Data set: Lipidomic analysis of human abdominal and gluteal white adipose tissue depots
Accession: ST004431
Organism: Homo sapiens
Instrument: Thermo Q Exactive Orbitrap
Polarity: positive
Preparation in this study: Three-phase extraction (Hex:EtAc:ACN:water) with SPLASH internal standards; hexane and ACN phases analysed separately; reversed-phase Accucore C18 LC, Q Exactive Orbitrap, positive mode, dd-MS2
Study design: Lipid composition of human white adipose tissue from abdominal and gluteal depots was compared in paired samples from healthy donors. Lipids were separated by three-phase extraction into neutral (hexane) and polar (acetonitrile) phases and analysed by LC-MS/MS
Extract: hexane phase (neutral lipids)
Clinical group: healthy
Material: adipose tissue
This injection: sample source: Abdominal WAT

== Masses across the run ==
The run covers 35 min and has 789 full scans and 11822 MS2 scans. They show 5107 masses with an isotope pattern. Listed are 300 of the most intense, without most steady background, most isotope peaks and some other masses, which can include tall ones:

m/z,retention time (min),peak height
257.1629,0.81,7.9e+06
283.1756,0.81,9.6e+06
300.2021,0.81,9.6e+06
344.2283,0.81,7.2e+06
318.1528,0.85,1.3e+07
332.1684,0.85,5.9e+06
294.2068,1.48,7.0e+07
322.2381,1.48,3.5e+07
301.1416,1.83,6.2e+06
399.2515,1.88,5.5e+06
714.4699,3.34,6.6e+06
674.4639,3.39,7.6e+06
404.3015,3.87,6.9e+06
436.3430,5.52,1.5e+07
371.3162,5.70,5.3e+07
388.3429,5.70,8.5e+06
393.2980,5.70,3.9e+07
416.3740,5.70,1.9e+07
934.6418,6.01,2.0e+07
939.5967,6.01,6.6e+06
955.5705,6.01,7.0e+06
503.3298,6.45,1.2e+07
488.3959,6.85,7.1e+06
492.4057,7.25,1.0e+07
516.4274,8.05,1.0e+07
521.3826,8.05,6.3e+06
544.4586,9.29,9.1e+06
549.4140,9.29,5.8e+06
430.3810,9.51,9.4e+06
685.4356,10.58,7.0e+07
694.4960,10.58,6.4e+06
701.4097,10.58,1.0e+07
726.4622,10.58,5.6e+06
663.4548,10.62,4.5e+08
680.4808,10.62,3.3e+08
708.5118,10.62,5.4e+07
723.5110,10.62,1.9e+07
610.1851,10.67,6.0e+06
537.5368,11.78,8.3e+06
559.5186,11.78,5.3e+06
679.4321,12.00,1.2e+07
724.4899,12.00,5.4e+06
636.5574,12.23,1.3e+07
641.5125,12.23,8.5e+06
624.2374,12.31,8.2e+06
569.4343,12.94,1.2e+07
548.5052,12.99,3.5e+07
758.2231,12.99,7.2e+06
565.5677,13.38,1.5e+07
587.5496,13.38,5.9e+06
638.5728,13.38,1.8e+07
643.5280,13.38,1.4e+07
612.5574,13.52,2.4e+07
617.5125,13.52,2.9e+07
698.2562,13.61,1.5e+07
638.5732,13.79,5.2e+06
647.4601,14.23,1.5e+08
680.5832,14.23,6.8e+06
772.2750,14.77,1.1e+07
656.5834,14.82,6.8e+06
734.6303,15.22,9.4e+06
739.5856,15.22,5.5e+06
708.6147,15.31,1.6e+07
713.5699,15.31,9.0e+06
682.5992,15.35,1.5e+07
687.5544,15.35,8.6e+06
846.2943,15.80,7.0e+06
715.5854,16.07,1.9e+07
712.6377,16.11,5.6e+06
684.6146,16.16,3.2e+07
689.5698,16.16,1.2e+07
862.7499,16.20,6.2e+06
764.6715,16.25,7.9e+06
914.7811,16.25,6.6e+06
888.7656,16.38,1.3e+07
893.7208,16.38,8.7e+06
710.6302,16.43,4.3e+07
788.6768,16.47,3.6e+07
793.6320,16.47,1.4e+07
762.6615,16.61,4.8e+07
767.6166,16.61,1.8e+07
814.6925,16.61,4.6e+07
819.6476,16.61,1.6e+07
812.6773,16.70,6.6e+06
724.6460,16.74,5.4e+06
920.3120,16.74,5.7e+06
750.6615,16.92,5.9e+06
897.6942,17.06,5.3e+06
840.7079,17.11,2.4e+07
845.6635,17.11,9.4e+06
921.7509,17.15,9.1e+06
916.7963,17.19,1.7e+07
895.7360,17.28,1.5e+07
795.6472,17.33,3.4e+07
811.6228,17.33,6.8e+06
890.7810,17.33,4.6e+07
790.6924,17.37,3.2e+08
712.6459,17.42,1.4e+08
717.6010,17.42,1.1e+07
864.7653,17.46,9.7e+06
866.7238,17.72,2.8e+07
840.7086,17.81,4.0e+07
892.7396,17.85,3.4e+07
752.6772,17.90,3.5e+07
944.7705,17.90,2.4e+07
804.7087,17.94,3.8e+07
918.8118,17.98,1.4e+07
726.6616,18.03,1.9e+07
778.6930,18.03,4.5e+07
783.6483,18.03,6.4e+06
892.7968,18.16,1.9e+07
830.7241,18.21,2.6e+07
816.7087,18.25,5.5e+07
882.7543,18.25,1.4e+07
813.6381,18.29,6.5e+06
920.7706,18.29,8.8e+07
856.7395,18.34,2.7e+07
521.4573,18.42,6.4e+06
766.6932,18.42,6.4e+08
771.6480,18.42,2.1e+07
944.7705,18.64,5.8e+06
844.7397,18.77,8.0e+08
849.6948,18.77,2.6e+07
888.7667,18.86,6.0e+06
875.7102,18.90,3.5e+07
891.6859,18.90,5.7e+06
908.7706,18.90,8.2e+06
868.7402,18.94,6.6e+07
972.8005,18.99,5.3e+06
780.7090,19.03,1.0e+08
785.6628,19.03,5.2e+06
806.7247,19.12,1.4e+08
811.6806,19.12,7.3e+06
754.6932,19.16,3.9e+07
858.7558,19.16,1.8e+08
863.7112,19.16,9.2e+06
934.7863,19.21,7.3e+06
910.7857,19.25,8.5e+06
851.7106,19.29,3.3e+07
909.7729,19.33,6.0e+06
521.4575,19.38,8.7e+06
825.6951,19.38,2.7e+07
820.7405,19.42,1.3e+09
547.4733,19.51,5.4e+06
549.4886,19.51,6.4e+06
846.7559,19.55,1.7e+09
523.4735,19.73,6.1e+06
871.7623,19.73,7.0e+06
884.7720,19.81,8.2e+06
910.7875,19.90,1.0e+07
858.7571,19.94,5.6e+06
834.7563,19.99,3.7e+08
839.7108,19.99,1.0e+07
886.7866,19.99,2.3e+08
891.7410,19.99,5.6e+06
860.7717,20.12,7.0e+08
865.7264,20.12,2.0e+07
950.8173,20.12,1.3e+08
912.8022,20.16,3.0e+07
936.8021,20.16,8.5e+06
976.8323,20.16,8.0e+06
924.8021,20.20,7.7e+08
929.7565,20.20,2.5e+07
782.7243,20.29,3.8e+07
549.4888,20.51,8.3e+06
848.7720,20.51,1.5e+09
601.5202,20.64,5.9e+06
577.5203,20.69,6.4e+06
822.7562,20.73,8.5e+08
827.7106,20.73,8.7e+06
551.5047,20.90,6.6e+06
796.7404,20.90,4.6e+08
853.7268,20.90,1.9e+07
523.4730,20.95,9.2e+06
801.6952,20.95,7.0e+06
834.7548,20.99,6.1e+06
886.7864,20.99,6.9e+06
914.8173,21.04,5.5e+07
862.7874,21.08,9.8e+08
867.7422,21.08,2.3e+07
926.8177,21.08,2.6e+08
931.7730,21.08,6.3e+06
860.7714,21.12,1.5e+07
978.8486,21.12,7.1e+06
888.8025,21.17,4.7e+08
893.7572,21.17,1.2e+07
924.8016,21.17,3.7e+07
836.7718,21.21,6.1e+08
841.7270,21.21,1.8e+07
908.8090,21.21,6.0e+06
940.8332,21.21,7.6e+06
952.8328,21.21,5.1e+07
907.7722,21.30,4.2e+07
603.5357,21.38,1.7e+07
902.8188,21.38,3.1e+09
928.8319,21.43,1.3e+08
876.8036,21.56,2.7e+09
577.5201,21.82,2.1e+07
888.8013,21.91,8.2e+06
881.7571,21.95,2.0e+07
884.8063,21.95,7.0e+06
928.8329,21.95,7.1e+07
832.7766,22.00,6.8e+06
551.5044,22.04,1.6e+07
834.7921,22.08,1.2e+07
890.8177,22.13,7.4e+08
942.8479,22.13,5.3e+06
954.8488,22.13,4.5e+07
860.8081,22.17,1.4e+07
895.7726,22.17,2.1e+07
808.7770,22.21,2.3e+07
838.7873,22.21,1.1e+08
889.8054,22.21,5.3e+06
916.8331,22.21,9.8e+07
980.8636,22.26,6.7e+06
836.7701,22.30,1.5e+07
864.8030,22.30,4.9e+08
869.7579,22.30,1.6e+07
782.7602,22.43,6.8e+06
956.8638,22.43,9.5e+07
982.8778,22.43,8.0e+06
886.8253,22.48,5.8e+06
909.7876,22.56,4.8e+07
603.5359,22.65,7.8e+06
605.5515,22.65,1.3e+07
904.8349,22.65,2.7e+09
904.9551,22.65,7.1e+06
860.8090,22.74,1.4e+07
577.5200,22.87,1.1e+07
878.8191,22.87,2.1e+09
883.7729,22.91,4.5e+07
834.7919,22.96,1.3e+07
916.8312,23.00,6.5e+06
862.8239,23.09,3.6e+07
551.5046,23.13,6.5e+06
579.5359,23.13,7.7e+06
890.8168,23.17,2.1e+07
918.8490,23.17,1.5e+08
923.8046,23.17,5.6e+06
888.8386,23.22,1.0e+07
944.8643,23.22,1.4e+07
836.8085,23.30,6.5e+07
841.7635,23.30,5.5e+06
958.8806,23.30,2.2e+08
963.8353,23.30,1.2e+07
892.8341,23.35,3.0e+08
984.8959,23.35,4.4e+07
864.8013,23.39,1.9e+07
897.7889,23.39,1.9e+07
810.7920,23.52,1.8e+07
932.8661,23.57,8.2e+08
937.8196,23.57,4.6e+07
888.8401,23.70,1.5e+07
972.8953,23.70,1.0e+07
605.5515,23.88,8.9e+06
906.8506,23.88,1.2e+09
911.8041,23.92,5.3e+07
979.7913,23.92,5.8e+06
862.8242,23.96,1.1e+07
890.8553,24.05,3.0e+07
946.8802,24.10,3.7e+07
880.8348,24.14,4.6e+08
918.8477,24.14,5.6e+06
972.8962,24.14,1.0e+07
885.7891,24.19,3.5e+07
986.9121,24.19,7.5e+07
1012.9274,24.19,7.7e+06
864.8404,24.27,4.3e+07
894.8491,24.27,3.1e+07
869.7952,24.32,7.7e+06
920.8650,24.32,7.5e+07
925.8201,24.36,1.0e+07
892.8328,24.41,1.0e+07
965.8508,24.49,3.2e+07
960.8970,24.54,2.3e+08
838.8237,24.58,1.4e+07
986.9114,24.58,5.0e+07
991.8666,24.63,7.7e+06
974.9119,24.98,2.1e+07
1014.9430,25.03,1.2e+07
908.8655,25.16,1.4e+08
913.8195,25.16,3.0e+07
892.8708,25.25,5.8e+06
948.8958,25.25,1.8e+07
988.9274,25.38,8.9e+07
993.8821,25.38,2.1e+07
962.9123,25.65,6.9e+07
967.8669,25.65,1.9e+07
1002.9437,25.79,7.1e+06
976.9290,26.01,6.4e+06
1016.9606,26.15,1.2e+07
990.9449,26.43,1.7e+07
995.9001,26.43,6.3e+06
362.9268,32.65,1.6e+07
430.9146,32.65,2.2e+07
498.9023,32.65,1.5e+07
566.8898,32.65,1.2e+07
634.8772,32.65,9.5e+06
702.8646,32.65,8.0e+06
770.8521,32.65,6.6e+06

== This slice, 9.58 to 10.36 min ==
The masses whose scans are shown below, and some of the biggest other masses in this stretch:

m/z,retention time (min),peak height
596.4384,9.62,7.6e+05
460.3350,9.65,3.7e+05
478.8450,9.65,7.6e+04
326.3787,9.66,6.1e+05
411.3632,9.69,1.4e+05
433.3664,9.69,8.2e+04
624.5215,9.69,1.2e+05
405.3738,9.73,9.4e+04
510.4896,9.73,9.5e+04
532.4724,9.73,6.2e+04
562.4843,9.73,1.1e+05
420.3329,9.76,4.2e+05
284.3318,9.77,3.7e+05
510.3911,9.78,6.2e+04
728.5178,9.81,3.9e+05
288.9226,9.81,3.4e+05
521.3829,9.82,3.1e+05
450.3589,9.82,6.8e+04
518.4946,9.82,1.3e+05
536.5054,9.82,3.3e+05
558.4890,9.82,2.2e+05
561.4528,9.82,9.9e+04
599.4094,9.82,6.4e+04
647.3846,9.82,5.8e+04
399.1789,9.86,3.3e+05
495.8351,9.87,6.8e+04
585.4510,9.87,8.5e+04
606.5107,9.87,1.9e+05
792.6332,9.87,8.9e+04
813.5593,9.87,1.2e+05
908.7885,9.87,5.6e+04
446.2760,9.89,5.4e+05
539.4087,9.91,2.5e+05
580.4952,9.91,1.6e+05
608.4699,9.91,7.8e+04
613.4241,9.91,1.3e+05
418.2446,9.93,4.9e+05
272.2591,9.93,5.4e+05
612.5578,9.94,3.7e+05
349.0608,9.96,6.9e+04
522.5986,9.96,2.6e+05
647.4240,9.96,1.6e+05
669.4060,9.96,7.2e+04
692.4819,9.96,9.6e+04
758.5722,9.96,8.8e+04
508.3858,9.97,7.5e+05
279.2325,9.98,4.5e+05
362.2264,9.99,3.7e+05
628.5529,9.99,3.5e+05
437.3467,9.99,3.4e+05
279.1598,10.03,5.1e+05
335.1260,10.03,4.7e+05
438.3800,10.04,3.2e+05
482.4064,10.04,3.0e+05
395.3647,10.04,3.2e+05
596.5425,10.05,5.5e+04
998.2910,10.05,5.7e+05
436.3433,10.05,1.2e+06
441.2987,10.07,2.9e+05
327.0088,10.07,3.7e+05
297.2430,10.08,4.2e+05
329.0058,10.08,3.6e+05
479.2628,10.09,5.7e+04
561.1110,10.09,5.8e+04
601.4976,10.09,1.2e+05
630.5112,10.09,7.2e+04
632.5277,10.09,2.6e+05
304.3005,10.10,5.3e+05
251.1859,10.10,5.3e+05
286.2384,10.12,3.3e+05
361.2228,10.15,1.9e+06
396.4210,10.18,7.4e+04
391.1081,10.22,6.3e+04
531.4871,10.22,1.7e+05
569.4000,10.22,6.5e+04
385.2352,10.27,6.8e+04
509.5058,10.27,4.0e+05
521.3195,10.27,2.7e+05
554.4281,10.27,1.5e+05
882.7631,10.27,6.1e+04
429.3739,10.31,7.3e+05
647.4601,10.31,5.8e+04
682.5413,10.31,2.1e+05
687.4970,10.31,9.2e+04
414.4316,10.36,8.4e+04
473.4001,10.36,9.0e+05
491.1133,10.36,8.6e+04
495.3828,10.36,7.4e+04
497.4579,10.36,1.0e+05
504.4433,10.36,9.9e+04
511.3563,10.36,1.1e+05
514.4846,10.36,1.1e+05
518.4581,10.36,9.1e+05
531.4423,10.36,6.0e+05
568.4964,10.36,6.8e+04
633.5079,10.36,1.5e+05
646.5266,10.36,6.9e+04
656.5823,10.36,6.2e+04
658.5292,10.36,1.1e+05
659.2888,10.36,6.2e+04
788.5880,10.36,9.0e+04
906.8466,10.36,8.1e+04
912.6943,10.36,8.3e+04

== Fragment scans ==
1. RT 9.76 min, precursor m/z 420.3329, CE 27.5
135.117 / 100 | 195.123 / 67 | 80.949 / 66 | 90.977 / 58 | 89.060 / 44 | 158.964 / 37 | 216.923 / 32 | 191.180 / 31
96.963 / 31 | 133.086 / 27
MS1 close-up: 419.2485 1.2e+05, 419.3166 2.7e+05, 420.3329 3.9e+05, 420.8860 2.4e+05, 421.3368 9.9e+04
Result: Ion formula probably C22H46NO6+. (p = 0.62).
Peak formulas, by exact mass: 195.123: C8H19O5+ | 191.180: C14H23+

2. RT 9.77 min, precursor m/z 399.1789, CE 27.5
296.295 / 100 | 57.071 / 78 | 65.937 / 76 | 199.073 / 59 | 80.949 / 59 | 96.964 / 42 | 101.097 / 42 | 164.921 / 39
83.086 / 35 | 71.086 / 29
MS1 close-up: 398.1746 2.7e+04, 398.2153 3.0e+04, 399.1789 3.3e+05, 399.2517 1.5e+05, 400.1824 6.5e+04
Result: Composition C18H32KO7+; not identified further. Another ion of the same compound would help confirm this.

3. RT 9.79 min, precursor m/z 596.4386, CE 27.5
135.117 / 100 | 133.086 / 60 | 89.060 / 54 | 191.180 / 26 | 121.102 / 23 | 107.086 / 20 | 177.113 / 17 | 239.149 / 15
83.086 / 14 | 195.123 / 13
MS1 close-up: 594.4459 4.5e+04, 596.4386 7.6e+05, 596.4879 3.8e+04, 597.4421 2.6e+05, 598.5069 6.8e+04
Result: Ion formula probably C30H62NO10+. (p = 0.52).
Peak formulas, by exact mass: 239.149: C10H23O6+ | 195.123: C8H19O5+ | 191.180: C14H23+ | 177.113: C8H17O4+ | 133.086: C6H13O3+ | 107.086: C8H11+ | 89.060: C4H9O2+ | 83.086: C6H11+

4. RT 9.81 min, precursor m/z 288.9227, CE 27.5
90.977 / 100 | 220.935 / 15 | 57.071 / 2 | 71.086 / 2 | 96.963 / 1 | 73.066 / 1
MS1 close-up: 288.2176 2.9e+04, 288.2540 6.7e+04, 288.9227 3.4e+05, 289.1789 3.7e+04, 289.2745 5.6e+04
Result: Reads as inorganic or metal-containing ion. (p = 0.80)

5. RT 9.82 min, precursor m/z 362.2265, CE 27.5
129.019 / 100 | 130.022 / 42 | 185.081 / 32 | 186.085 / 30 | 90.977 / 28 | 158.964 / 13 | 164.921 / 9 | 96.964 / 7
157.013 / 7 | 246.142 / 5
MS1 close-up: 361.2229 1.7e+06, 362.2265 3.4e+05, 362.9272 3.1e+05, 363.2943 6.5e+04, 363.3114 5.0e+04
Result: [M+H]+ of C18H32O7, probably Tributyl citrate, CCCCOC(=O)CC(O)(CC(=O)OCCCC)C(=O)OCCCC. (p = 0.77) Class: Carboxylic acids and derivatives. What was isolated is the M+1 isotope of that ion.

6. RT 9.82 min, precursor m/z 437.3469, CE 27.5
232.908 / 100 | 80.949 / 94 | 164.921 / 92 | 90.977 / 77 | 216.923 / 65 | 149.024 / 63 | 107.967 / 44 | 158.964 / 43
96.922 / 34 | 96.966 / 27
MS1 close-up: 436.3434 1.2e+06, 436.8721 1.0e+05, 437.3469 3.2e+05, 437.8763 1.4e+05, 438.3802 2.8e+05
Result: Composition C26H46NO4+; not identified further. What was isolated is the M+1 isotope of that ion.

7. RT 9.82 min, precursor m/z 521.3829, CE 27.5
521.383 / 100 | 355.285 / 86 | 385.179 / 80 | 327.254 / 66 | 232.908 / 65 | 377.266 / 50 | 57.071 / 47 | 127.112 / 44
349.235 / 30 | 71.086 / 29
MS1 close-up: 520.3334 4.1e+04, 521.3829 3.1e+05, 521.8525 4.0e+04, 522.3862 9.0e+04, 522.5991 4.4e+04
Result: Likely formula C29H54O6 ([M+Na]+, ion C29H54NaO6+). (p = 0.96). Class: Glycerolipids.
Peak formulas, by exact mass: 521.383: C29H54NaO6+ (precursor) | 327.254: C19H35O4+ | 127.112: C8H15O+ | 71.086: C5H11+ | 57.071: C4H9+

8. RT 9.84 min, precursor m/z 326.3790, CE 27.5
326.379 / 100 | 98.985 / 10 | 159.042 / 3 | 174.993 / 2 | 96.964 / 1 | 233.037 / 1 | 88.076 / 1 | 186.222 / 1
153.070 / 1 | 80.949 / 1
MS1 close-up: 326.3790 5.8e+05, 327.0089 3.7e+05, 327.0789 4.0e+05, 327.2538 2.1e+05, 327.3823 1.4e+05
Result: Ion formula probably C22H48N+.

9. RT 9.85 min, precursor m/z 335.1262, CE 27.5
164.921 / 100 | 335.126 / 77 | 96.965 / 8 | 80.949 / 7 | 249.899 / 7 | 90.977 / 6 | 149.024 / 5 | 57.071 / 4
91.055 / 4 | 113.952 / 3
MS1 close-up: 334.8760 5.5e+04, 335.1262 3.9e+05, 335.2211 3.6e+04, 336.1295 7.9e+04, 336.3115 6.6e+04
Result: Composition C19H20NaO4+; not identified further. Another ion of the same compound would help confirm this. Much of the strong signal is not assigned to this ion.

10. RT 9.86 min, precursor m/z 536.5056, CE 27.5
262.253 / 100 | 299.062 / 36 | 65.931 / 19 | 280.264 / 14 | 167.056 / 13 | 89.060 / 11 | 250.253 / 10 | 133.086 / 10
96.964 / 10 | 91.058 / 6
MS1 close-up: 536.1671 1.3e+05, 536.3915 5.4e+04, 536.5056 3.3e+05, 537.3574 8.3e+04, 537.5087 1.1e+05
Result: Likely formula C34H65NO3 ([M+H]+, ion C34H66NO3+). (p = 0.86).
Peak formulas, by exact mass: 280.264: C18H34NO+ | 262.253: C18H32N+

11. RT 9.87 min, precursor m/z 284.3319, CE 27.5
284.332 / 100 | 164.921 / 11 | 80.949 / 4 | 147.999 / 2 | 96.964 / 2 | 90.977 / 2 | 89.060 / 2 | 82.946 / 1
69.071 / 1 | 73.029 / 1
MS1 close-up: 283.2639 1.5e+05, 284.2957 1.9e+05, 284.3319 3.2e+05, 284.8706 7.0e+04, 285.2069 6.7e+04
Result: Ion formula probably C19H42N+. This spectrum alone may not be enough to confirm it. The spectrum may be mixed.

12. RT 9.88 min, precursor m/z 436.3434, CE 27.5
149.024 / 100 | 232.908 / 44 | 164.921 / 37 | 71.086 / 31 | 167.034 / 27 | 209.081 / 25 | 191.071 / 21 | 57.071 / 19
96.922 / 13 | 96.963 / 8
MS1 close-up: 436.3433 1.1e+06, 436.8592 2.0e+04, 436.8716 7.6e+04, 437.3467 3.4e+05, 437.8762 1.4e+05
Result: Tentatively Diisononyl phthalate, CC(C)CCCCCCOC(=O)c1ccccc1C(=O)OCCCCCCC(C)C or a related isomer (C26H42O4, [M+NH4]+). (p = 0.68). Class: Benzene and substituted derivatives.
Structure candidates for C26H42O4 [M+NH4]+, most likely first: Diisononyl phthalate, CC(C)CCCCCCOC(=O)c1ccccc1C(=O)OCCCCCCC(C)C 0.27 | 3-O-pentadecyl 1-O-propyl benzene-1,3-dicarboxylate, CCCCCCCCCCCCCCCOC(=O)c1cccc(C(=O)OCCC)c1 0.03 | Dinonyl phthalate, CCCCCCCCCOC(=O)c1ccccc1C(=O)OCCCCCCCCC 0.03 | Octyl decyl phthalate, CCCCCCCCCCOC(=O)c1ccccc1C(=O)OCCCCCCCC 0.03 | not listed 0.64
Peak formulas, by exact mass: 209.081: C11H13O4+ | 191.071: C11H11O3+ | 167.034: C8H7O4+ | 149.024: C8H5O3+ | 71.086: C5H11+ | 57.071: C4H9+

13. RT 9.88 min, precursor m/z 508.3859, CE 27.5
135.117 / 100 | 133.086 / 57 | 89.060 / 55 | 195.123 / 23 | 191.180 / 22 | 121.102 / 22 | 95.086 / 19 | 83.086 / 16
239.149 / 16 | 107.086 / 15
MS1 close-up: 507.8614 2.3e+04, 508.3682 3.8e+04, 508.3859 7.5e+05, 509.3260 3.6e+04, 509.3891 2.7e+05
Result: Likely formula C26H50O8 ([M+NH4]+, ion C26H54NO8+). (p = 0.78).
Peak formulas, by exact mass: 239.149: C10H23O6+ | 195.123: C8H19O5+ | 191.180: C14H23+ | 133.086: C6H13O3+ | 107.086: C8H11+ | 95.086: C7H11+ | 89.060: C4H9O2+ | 83.086: C6H11+

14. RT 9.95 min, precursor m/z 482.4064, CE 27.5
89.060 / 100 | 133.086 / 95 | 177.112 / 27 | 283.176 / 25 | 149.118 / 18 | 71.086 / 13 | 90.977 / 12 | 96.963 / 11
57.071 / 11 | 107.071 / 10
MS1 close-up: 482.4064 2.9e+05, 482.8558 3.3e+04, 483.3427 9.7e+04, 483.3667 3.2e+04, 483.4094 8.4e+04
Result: Likely formula C25H52O7 ([M+NH4]+, ion C25H56NO7+). (p = 0.86).
Structure candidates for C25H52O7 [M+NH4]+, most likely first: CCCCCCCCCCCCCOCCOCCOCCOCCOCCOCCO 0.14 | CCCCCCCCCCCC(C)OCCOCCOCCOCCOCCOCCO (in silico) 0.08 | not listed 0.78
Peak formulas, by exact mass: 283.176: C12H27O7+ | 107.071: C4H11O3+ | 71.086: C5H11+ | 57.071: C4H9+

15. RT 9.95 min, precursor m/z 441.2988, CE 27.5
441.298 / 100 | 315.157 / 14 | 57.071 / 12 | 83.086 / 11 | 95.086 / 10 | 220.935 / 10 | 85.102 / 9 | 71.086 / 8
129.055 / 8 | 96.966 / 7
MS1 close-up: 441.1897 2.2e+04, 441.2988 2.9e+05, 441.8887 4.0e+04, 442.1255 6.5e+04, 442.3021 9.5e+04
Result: Tentatively Diisononyl phthalate, CC(C)CCCCCCOC(=O)c1ccccc1C(=O)OCCCCCCC(C)C or a related isomer (C26H42O4, [M+Na]+). (p = 0.54). Class: Benzene and substituted derivatives. Another ion of the same compound would help confirm this.
Peak formulas, by exact mass: 441.298: C26H42NaO4+ (precursor) | 315.157: C17H24NaO4+ | 129.055: C6H9O3+ | 95.086: C7H11+ | 85.102: C6H13+ | 83.086: C6H11+ | 71.086: C5H11+ | 57.071: C4H9+

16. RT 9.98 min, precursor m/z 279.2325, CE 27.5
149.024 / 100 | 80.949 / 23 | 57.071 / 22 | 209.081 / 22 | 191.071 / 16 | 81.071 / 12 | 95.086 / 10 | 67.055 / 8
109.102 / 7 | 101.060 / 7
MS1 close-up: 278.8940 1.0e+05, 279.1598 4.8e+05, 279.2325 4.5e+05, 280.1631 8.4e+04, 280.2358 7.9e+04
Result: Composition C18H31O2+; not identified further. Another ion of the same compound would help confirm this. Much of the strong signal is not assigned to this ion. The spectrum may be mixed.

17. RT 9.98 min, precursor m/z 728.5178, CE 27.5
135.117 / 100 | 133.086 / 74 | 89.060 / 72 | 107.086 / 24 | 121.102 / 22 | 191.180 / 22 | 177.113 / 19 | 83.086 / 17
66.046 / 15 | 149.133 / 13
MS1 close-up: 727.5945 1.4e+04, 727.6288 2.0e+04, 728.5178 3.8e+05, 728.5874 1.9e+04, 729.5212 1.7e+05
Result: Ion formula probably C36H74NO13+. This spectrum alone may not be enough to confirm it. (p = 0.81).
Structure candidates for C36H70O13 [M+NH4]+, most likely first: CCCCCCCCCC(=O)OCCOCCOCCOCCOCCOCCOCCOCCOCCOCCOC(=O)CCCCC 0.12 | CCCCC(CC)C(=O)OCCOCCOCCOCCOCCOCCOCCOCCOCCOCCOC(=O)C(CC)CCCC 0.08 | CCCCCCCC(=O)OCCOCCOCCOCCOCCOCCOCCOCCOCCOCCOC(=O)C(CC)CCCC 0.04 | not listed 0.76
Peak formulas, by exact mass: 191.180: C14H23+ | 177.113: C8H17O4+ | 133.086: C6H13O3+ | 107.086: C8H11+ | 89.060: C4H9O2+ | 83.086: C6H11+

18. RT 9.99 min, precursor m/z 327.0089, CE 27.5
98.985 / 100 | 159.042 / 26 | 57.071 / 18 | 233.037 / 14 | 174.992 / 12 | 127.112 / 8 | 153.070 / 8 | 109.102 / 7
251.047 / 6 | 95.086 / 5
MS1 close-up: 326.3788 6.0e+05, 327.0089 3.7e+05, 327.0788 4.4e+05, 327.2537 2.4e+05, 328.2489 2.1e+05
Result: Ion formula probably C9H19Cl3O4P+. The spectrum may be mixed.

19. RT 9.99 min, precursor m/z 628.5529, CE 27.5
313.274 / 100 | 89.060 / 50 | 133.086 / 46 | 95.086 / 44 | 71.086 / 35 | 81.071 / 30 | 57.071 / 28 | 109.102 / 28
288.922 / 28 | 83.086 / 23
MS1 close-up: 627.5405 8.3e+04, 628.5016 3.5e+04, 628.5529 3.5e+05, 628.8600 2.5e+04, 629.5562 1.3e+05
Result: Composition C37H74NO6+; not identified further. (p = 0.95).
Peak formulas, by exact mass: 109.102: C8H13+ | 95.086: C7H11+ | 83.086: C6H11+ | 81.071: C6H9+ | 71.086: C5H11+ | 57.071: C4H9+

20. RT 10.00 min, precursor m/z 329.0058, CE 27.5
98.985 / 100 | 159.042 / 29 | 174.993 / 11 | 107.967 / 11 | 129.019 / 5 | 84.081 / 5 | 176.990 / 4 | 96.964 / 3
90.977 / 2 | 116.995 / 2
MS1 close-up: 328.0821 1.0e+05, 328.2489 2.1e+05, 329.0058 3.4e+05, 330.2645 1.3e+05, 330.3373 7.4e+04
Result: Ion formula probably C9H19Cl3O4P+. What was isolated is the M+2 isotope of that ion.

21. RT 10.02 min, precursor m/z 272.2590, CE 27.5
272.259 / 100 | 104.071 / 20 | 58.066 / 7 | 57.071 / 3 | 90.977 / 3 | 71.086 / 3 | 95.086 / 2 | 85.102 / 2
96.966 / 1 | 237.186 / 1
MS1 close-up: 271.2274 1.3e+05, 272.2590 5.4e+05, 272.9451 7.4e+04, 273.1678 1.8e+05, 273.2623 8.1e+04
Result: Likely 2-(Dodecyldimethylammonio)acetate, CCCCCCCCCCCC[N+](C)(C)CC(=O)[O-] or a close isomer (C16H33NO2, [M+H]+). (p = 0.72).
Peak formulas, by exact mass: 272.259: C16H34NO2+ (precursor) | 104.071: C4H10NO2+ | 95.086: C7H11+ | 85.102: C6H13+ | 71.086: C5H11+ | 58.066: C3H8N+ | 57.071: C4H9+

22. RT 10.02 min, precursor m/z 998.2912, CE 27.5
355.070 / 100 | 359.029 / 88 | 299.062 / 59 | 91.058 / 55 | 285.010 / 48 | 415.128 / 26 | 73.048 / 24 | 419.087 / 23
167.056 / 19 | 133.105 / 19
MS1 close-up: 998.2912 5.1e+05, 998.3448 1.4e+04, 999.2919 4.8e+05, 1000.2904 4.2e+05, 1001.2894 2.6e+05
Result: Reads as siloxane background ion. (p = 0.95)

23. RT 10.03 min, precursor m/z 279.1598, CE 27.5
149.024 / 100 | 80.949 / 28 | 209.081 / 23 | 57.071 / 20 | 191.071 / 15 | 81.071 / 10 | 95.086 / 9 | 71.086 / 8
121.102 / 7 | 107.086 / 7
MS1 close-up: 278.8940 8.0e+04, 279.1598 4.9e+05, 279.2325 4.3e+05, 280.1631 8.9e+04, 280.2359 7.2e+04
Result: Likely formula C16H22O4 ([M+H]+, ion C16H23O4+). (p = 0.95). Class: Benzene and substituted derivatives.
Structure candidates for C16H22O4 [M+H]+, most likely first: 2-O-pentan-2-yl 1-O-propyl benzene-1,2-dicarboxylate, CCCOC(=O)c1ccccc1C(=O)OC(C)CCC 0.06 | Dibutyl phthalate, CCCCOC(=O)c1ccccc1C(=O)OCCCC 0.04 | Diisobutyl phthalate, CC(C)COC(=O)c1ccccc1C(=O)OCC(C)C 0.03 | not listed 0.87
Peak formulas, by exact mass: 209.081: C11H13O4+ | 191.071: C11H11O3+ | 149.024: C8H5O3+ | 107.086: C8H11+ | 95.086: C7H11+ | 81.071: C6H9+ | 71.086: C5H11+ | 57.071: C4H9+

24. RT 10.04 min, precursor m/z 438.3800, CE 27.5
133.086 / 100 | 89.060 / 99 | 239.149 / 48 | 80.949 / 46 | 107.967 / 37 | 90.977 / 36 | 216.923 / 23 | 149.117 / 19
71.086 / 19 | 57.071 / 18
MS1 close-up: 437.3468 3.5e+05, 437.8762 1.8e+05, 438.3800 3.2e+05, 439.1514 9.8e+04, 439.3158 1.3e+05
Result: Likely formula C23H48O6 ([M+NH4]+, ion C23H52NO6+). (p = 0.91). Class: Organooxygen compounds.
Peak formulas, by exact mass: 239.149: C10H23O6+ | 71.086: C5H11+ | 57.071: C4H9+

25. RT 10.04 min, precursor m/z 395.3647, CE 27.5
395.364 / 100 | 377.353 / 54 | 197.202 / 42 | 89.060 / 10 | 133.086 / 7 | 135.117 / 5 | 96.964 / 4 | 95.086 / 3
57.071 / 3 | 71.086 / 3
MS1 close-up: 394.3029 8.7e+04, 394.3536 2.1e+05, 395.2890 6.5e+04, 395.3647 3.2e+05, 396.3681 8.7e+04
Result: Ion formula probably C24H47N2O2+. (p = 0.78).
Structure candidates for C24H46N2O2 [M+H]+, most likely first: 1,14-diazacyclohexacosane-2,15-dione, O=C1CCCCCCCCCCCNC(=O)CCCCCCCCCCCN1 0.35 | not listed 0.65
Peak formulas, by exact mass: 395.364: C24H47N2O2+ (precursor) | 377.353: C24H45N2O+ | 197.202: C12H25N2+ | 95.086: C7H11+ | 71.086: C5H11+ | 57.071: C4H9+

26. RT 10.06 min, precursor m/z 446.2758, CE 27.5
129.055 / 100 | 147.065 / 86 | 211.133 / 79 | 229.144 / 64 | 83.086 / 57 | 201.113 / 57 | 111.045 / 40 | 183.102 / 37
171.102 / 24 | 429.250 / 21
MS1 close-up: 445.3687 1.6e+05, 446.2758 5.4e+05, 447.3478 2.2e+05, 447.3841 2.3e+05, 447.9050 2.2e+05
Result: Likely formula C22H36O8 ([M+NH4]+, ion C22H40NO8+). (p = 0.91).
Structure candidates for C22H36O8 [M+NH4]+, most likely first: O=C1CCCCC(=O)OCCCCOC(=O)CCCCC(=O)OCCCCCCO1 (in silico) 0.09 | CC1(C)COC(=O)CCCCC(=O)OCC(C)(C)COC(=O)CCCCC(=O)OC1 0.04 | O=C1CCCCCCC(=O)OCCCCOC(=O)CCCCC(=O)OCCCCO1 (in silico) 0.03 | not listed 0.84
Peak formulas, by exact mass: 429.250: C22H37O8+ | 229.144: C12H21O4+ | 211.133: C12H19O3+ | 201.113: C10H17O4+ | 183.102: C10H15O3+ | 171.102: C9H15O3+ | 147.065: C6H11O4+ | 129.055: C6H9O3+ | 111.045: C6H7O2+ | 83.086: C6H11+

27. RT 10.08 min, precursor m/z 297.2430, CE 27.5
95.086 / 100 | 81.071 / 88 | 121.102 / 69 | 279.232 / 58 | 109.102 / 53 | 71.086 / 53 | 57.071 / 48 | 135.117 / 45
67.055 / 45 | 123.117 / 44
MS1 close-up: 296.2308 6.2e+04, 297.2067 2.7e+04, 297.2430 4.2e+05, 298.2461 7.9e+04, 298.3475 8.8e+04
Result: Composition C18H33O3+; not identified further. (p = 1.00).
Peak formulas, by exact mass: 279.232: C18H31O2+ | 109.102: C8H13+ | 95.086: C7H11+ | 81.071: C6H9+ | 71.086: C5H11+ | 67.055: C5H7+ | 57.071: C4H9+

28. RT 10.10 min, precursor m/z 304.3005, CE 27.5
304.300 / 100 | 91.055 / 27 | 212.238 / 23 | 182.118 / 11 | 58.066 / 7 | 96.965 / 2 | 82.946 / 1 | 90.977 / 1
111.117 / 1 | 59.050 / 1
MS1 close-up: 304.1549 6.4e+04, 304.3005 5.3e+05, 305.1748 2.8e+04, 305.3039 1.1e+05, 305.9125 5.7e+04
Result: [M]+ of C21H38N: Benzododecinium, CCCCCCCCCCCC[N+](C)(C)Cc1ccccc1, or an isomer much like it. (p = 0.99). Class: Benzene and substituted derivatives.
Peak formulas, by exact mass: 304.300: C21H38N+ (precursor) | 212.238: C14H30N+ | 91.055: C7H7+ | 58.066: C3H8N+

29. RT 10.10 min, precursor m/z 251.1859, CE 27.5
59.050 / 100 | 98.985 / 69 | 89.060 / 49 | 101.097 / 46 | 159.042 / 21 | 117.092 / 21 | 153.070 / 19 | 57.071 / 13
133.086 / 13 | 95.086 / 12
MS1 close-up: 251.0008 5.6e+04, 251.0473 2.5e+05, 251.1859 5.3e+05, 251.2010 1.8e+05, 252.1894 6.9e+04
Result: Likely formula C12H26O5 ([M+H]+, ion C12H27O5+). (p = 0.97).
Peak formulas, by exact mass: 133.086: C6H13O3+ | 117.092: C6H13O2+ | 101.097: C6H13O+ | 95.086: C7H11+ | 89.060: C4H9O2+ | 59.050: C3H7O+ | 57.071: C4H9+

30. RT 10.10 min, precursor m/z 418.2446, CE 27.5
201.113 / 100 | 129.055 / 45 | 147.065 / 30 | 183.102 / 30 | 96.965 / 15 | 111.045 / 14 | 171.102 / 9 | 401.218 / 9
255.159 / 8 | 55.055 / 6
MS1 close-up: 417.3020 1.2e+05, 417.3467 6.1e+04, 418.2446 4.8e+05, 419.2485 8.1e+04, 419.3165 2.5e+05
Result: Composition C20H36NO8+; not identified further. (p = 1.00).
Peak formulas, by exact mass: 401.218: C20H33O8+ | 201.113: C10H17O4+ | 183.102: C10H15O3+ | 171.102: C9H15O3+ | 147.065: C6H11O4+ | 129.055: C6H9O3+ | 111.045: C6H7O2+ | 55.055: C4H7+

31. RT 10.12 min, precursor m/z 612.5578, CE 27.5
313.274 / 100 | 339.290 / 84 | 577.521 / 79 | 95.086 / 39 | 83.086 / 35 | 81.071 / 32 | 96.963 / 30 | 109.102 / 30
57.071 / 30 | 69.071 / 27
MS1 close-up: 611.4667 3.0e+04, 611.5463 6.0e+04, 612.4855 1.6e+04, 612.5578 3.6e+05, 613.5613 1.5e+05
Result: DG 16:0_18:1, C37H70O5, [M+NH4]+; diacylglycerol by its class-specific fragments. Chain lengths come from the fragments; sn-positions and double-bond positions are open.
Peak formulas, by exact mass: 577.521: C37H69O4+ | 339.290: C21H39O3+ | 313.274: C19H37O3+ | 109.102: C8H13+ | 95.086: C7H11+ | 83.086: C6H11+ | 81.071: C6H9+ | 69.071: C5H9+ | 57.071: C4H9+

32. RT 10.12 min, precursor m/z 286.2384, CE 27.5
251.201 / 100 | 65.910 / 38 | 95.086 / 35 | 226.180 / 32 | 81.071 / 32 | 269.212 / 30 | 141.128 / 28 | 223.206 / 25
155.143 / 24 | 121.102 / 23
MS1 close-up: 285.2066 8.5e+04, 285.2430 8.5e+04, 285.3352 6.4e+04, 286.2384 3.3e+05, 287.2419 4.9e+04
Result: Composition C16H32NO3+; not identified further. (p = 0.97).
Peak formulas, by exact mass: 269.212: C16H29O3+ | 251.201: C16H27O2+ | 226.180: C13H24NO2+ | 223.206: C15H27O+ | 155.143: C10H19O+ | 141.128: C9H17O+ | 95.086: C7H11+ | 81.071: C6H9+

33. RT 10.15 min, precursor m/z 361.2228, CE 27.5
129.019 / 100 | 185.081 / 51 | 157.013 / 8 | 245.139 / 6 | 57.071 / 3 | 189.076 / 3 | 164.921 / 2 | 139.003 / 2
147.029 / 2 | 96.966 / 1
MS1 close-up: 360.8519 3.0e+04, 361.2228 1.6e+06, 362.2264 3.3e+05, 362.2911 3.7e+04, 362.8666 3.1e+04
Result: Putatively Tributyl citrate (C18H32O7, [M+H]+): O(CCCC)C(=O)CC(O)(CC(=O)OCCCC)C(=O)OCCCC.
Peak formulas, by exact mass: 185.081: C9H13O4+ | 157.013: C6H5O5+ | 129.019: C5H5O4+ | 57.071: C4H9+

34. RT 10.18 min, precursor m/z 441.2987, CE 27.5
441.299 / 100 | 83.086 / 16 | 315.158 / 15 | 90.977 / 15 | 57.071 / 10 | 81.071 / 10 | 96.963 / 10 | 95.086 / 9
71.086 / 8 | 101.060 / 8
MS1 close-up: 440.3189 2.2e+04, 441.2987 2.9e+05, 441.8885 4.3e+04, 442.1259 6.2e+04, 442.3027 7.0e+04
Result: Composition C26H42NaO4+; not identified further. Another ion of the same compound would help confirm this. (p = 0.96).
Peak formulas, by exact mass: 441.299: C26H42NaO4+ (precursor) | 315.158: C17H24NaO4+ | 101.060: C5H9O2+ | 95.086: C7H11+ | 83.086: C6H11+ | 81.071: C6H9+ | 71.086: C5H11+ | 57.071: C4H9+

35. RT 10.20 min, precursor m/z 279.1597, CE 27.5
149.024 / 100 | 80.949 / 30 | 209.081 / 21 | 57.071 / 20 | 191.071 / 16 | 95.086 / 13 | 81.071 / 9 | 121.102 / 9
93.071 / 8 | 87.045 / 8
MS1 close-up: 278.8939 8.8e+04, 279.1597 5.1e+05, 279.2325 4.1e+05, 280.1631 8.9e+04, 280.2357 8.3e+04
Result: Likely formula C16H22O4 ([M+H]+, ion C16H23O4+). (p = 0.95). Class: Benzene and substituted derivatives.
Structure candidates for C16H22O4 [M+H]+, most likely first: 2-O-pentan-2-yl 1-O-propyl benzene-1,2-dicarboxylate, CCCOC(=O)c1ccccc1C(=O)OC(C)CCC 0.06 | Dibutyl phthalate, CCCCOC(=O)c1ccccc1C(=O)OCCCC 0.04 | Diisobutyl phthalate, CC(C)COC(=O)c1ccccc1C(=O)OCC(C)C 0.03 | not listed 0.87
Peak formulas, by exact mass: 209.081: C11H13O4+ | 191.071: C11H11O3+ | 149.024: C8H5O3+ | 95.086: C7H11+ | 93.071: C7H9+ | 87.045: C4H7O2+ | 81.071: C6H9+ | 57.071: C4H9+

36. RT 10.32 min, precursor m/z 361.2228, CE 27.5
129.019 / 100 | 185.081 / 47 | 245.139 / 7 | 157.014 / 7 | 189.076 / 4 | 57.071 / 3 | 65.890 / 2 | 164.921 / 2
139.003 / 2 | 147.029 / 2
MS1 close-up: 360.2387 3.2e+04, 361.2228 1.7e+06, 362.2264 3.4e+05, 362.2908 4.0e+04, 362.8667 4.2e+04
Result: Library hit: Tributyl citrate; C18H32O7; [M+H]+; CCCCOC(=O)CC(O)(CC(=O)OCCCC)C(=O)OCCCC. No standard was run, so an isomer is possible. (Carboxylic acids and derivatives).
Peak formulas, by exact mass: 185.081: C9H13O4+ | 157.014: C6H5O5+ | 129.019: C5H5O4+ | 57.071: C4H9+

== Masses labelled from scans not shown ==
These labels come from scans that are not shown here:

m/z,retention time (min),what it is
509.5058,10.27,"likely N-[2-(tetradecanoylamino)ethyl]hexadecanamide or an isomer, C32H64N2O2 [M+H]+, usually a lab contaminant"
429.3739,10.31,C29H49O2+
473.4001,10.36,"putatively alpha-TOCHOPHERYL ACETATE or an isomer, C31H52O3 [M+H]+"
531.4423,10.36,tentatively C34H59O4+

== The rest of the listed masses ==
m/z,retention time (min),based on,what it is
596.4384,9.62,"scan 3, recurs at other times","tentatively C30H62NO10+ (perhaps background, or a peak's tail)"
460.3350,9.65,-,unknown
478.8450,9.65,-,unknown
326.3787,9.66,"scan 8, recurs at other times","tentatively C22H48N+ (perhaps background, or a peak's tail)"
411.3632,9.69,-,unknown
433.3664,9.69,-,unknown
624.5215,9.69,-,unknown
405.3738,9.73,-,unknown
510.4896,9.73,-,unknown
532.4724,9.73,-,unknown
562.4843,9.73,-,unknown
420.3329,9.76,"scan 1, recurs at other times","tentatively C22H46NO6+ (perhaps background, or a peak's tail)"
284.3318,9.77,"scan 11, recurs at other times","tentatively C19H42N+ (the spectrum may be mixed) (perhaps background, or a peak's tail)"
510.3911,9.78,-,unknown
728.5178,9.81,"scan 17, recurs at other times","tentatively C36H74NO13+ (perhaps background, or a peak's tail)"
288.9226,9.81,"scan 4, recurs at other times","probably an inorganic or metal-containing ion (perhaps background, or a peak's tail)"
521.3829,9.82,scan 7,probably C29H54O6 [M+Na]+
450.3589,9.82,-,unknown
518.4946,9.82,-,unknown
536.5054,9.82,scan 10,probably C34H65NO3 [M+H]+
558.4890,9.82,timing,probably [M+Na]+ of the molecule that gives 536.5054 (C34H65NO3)
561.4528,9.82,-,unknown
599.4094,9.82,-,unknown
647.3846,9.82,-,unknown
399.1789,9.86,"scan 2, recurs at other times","probably C18H32KO7+ (perhaps background, or a peak's tail)"
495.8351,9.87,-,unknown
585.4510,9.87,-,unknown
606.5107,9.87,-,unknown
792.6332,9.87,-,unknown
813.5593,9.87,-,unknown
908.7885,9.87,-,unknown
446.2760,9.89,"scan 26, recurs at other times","probably C22H36O8 [M+NH4]+ (perhaps background, or a peak's tail)"
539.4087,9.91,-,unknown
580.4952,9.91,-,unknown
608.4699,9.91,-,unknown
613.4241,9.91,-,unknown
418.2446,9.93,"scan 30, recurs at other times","C20H36NO8+ (perhaps background, or a peak's tail)"
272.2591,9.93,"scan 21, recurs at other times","likely 2-(Dodecyldimethylammonio)acetate or an isomer, C16H33NO2 [M+H]+, usually a lab contaminant (perhaps background, or a peak's tail)"
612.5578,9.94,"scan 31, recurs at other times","DG 16:0_18:1, C37H70O5 [M+NH4]+ (perhaps background, or a peak's tail)"
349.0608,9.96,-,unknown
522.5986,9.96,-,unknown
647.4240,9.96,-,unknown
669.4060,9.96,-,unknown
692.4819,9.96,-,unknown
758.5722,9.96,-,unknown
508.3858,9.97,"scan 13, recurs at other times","probably C26H50O8 [M+NH4]+ (perhaps background, or a peak's tail)"
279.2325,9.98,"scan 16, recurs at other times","probably C18H31O2+ (the spectrum may be mixed) (perhaps background, or a peak's tail)"
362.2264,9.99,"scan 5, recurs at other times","perhaps an isotope peak of C18H33O7+ (perhaps background, or a peak's tail)"
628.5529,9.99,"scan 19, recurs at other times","C37H74NO6+ (perhaps background, or a peak's tail)"
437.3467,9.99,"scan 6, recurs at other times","perhaps an isotope peak of C26H46NO4+ (perhaps background, or a peak's tail)"
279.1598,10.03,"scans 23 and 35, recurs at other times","probably C16H22O4 [M+H]+ (perhaps background, or a peak's tail)"
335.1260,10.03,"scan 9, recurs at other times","probably C19H20NaO4+ (the spectrum may be mixed) (perhaps background, or a peak's tail)"
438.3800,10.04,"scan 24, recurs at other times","probably C23H48O6 [M+NH4]+ (perhaps background, or a peak's tail)"
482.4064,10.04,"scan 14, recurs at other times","probably C25H52O7 [M+NH4]+ (perhaps background, or a peak's tail)"
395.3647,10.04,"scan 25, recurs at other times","tentatively C24H47N2O2+ (perhaps background, or a peak's tail)"
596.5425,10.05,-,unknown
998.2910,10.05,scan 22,probably a siloxane background ion
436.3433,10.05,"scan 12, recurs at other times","tentatively Diisononyl phthalate or an isomer, C26H42O4 [M+NH4]+, usually a lab contaminant (perhaps background, or a peak's tail)"
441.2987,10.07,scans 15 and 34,"tentatively Diisononyl phthalate or an isomer, C26H42O4 [M+Na]+, usually a lab contaminant"
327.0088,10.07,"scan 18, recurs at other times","tentatively C9H19Cl3O4P+ (the spectrum may be mixed) (perhaps background, or a peak's tail)"
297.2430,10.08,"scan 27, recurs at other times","C18H33O3+ (perhaps background, or a peak's tail)"
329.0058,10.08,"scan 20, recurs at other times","perhaps an isotope peak of C9H19Cl3O4P+ (perhaps background, or a peak's tail)"
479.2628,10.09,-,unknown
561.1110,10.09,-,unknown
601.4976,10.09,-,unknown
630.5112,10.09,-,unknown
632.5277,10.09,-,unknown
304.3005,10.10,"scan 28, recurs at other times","Benzododecinium or an isomer, C21H38N [M]+, usually a lab contaminant (perhaps background, or a peak's tail)"
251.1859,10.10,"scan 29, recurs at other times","probably C12H26O5 [M+H]+ (perhaps background, or a peak's tail)"
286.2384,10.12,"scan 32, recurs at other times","C16H32NO3+ (perhaps background, or a peak's tail)"
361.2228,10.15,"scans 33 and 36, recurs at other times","putatively Tributyl citrate, C18H32O7 [M+H]+, usually a lab contaminant (perhaps background, or a peak's tail)"
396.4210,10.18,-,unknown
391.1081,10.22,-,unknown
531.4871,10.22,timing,"probably [M+Na]+ of the molecule that gives 509.5058 (C32H64N2O2), usually a lab contaminant"
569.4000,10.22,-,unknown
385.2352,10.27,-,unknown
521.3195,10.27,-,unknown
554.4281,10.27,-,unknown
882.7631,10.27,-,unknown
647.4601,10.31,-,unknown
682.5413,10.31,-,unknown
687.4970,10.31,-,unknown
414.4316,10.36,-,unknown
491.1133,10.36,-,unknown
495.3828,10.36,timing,probably [M+Na]+ of the molecule that gives 473.4001 (putatively alpha-TOCHOPHERYL ACETATE or an isomer)
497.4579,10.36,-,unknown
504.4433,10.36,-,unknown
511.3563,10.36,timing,probably [M+K]+ of the molecule that gives 473.4001 (putatively alpha-TOCHOPHERYL ACETATE or an isomer)
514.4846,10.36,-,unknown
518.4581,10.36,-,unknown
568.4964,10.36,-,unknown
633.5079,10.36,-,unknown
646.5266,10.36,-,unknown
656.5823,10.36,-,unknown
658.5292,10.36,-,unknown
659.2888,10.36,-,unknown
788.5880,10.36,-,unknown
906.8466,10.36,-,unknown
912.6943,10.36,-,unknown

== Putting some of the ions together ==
- At 9.82 min, 2 masses probably come from one molecule, C34H65NO3: 536.5054 [M+H]+ and 558.4890 [M+Na]+.
- At 10.27 min, 2 masses probably come from one molecule, likely N-[2-(tetradecanoylamino)ethyl]hexadecanamide or an isomer (C32H64N2O2), usually a lab contaminant: 509.5058 [M+H]+ and 531.4871 [M+Na]+.
- At 10.36 min, 3 masses probably come from one molecule, putatively alpha-TOCHOPHERYL ACETATE or an isomer (C31H52O3): 473.4001 [M+H]+, 495.3828 [M+Na]+ and 511.3563 [M+K]+.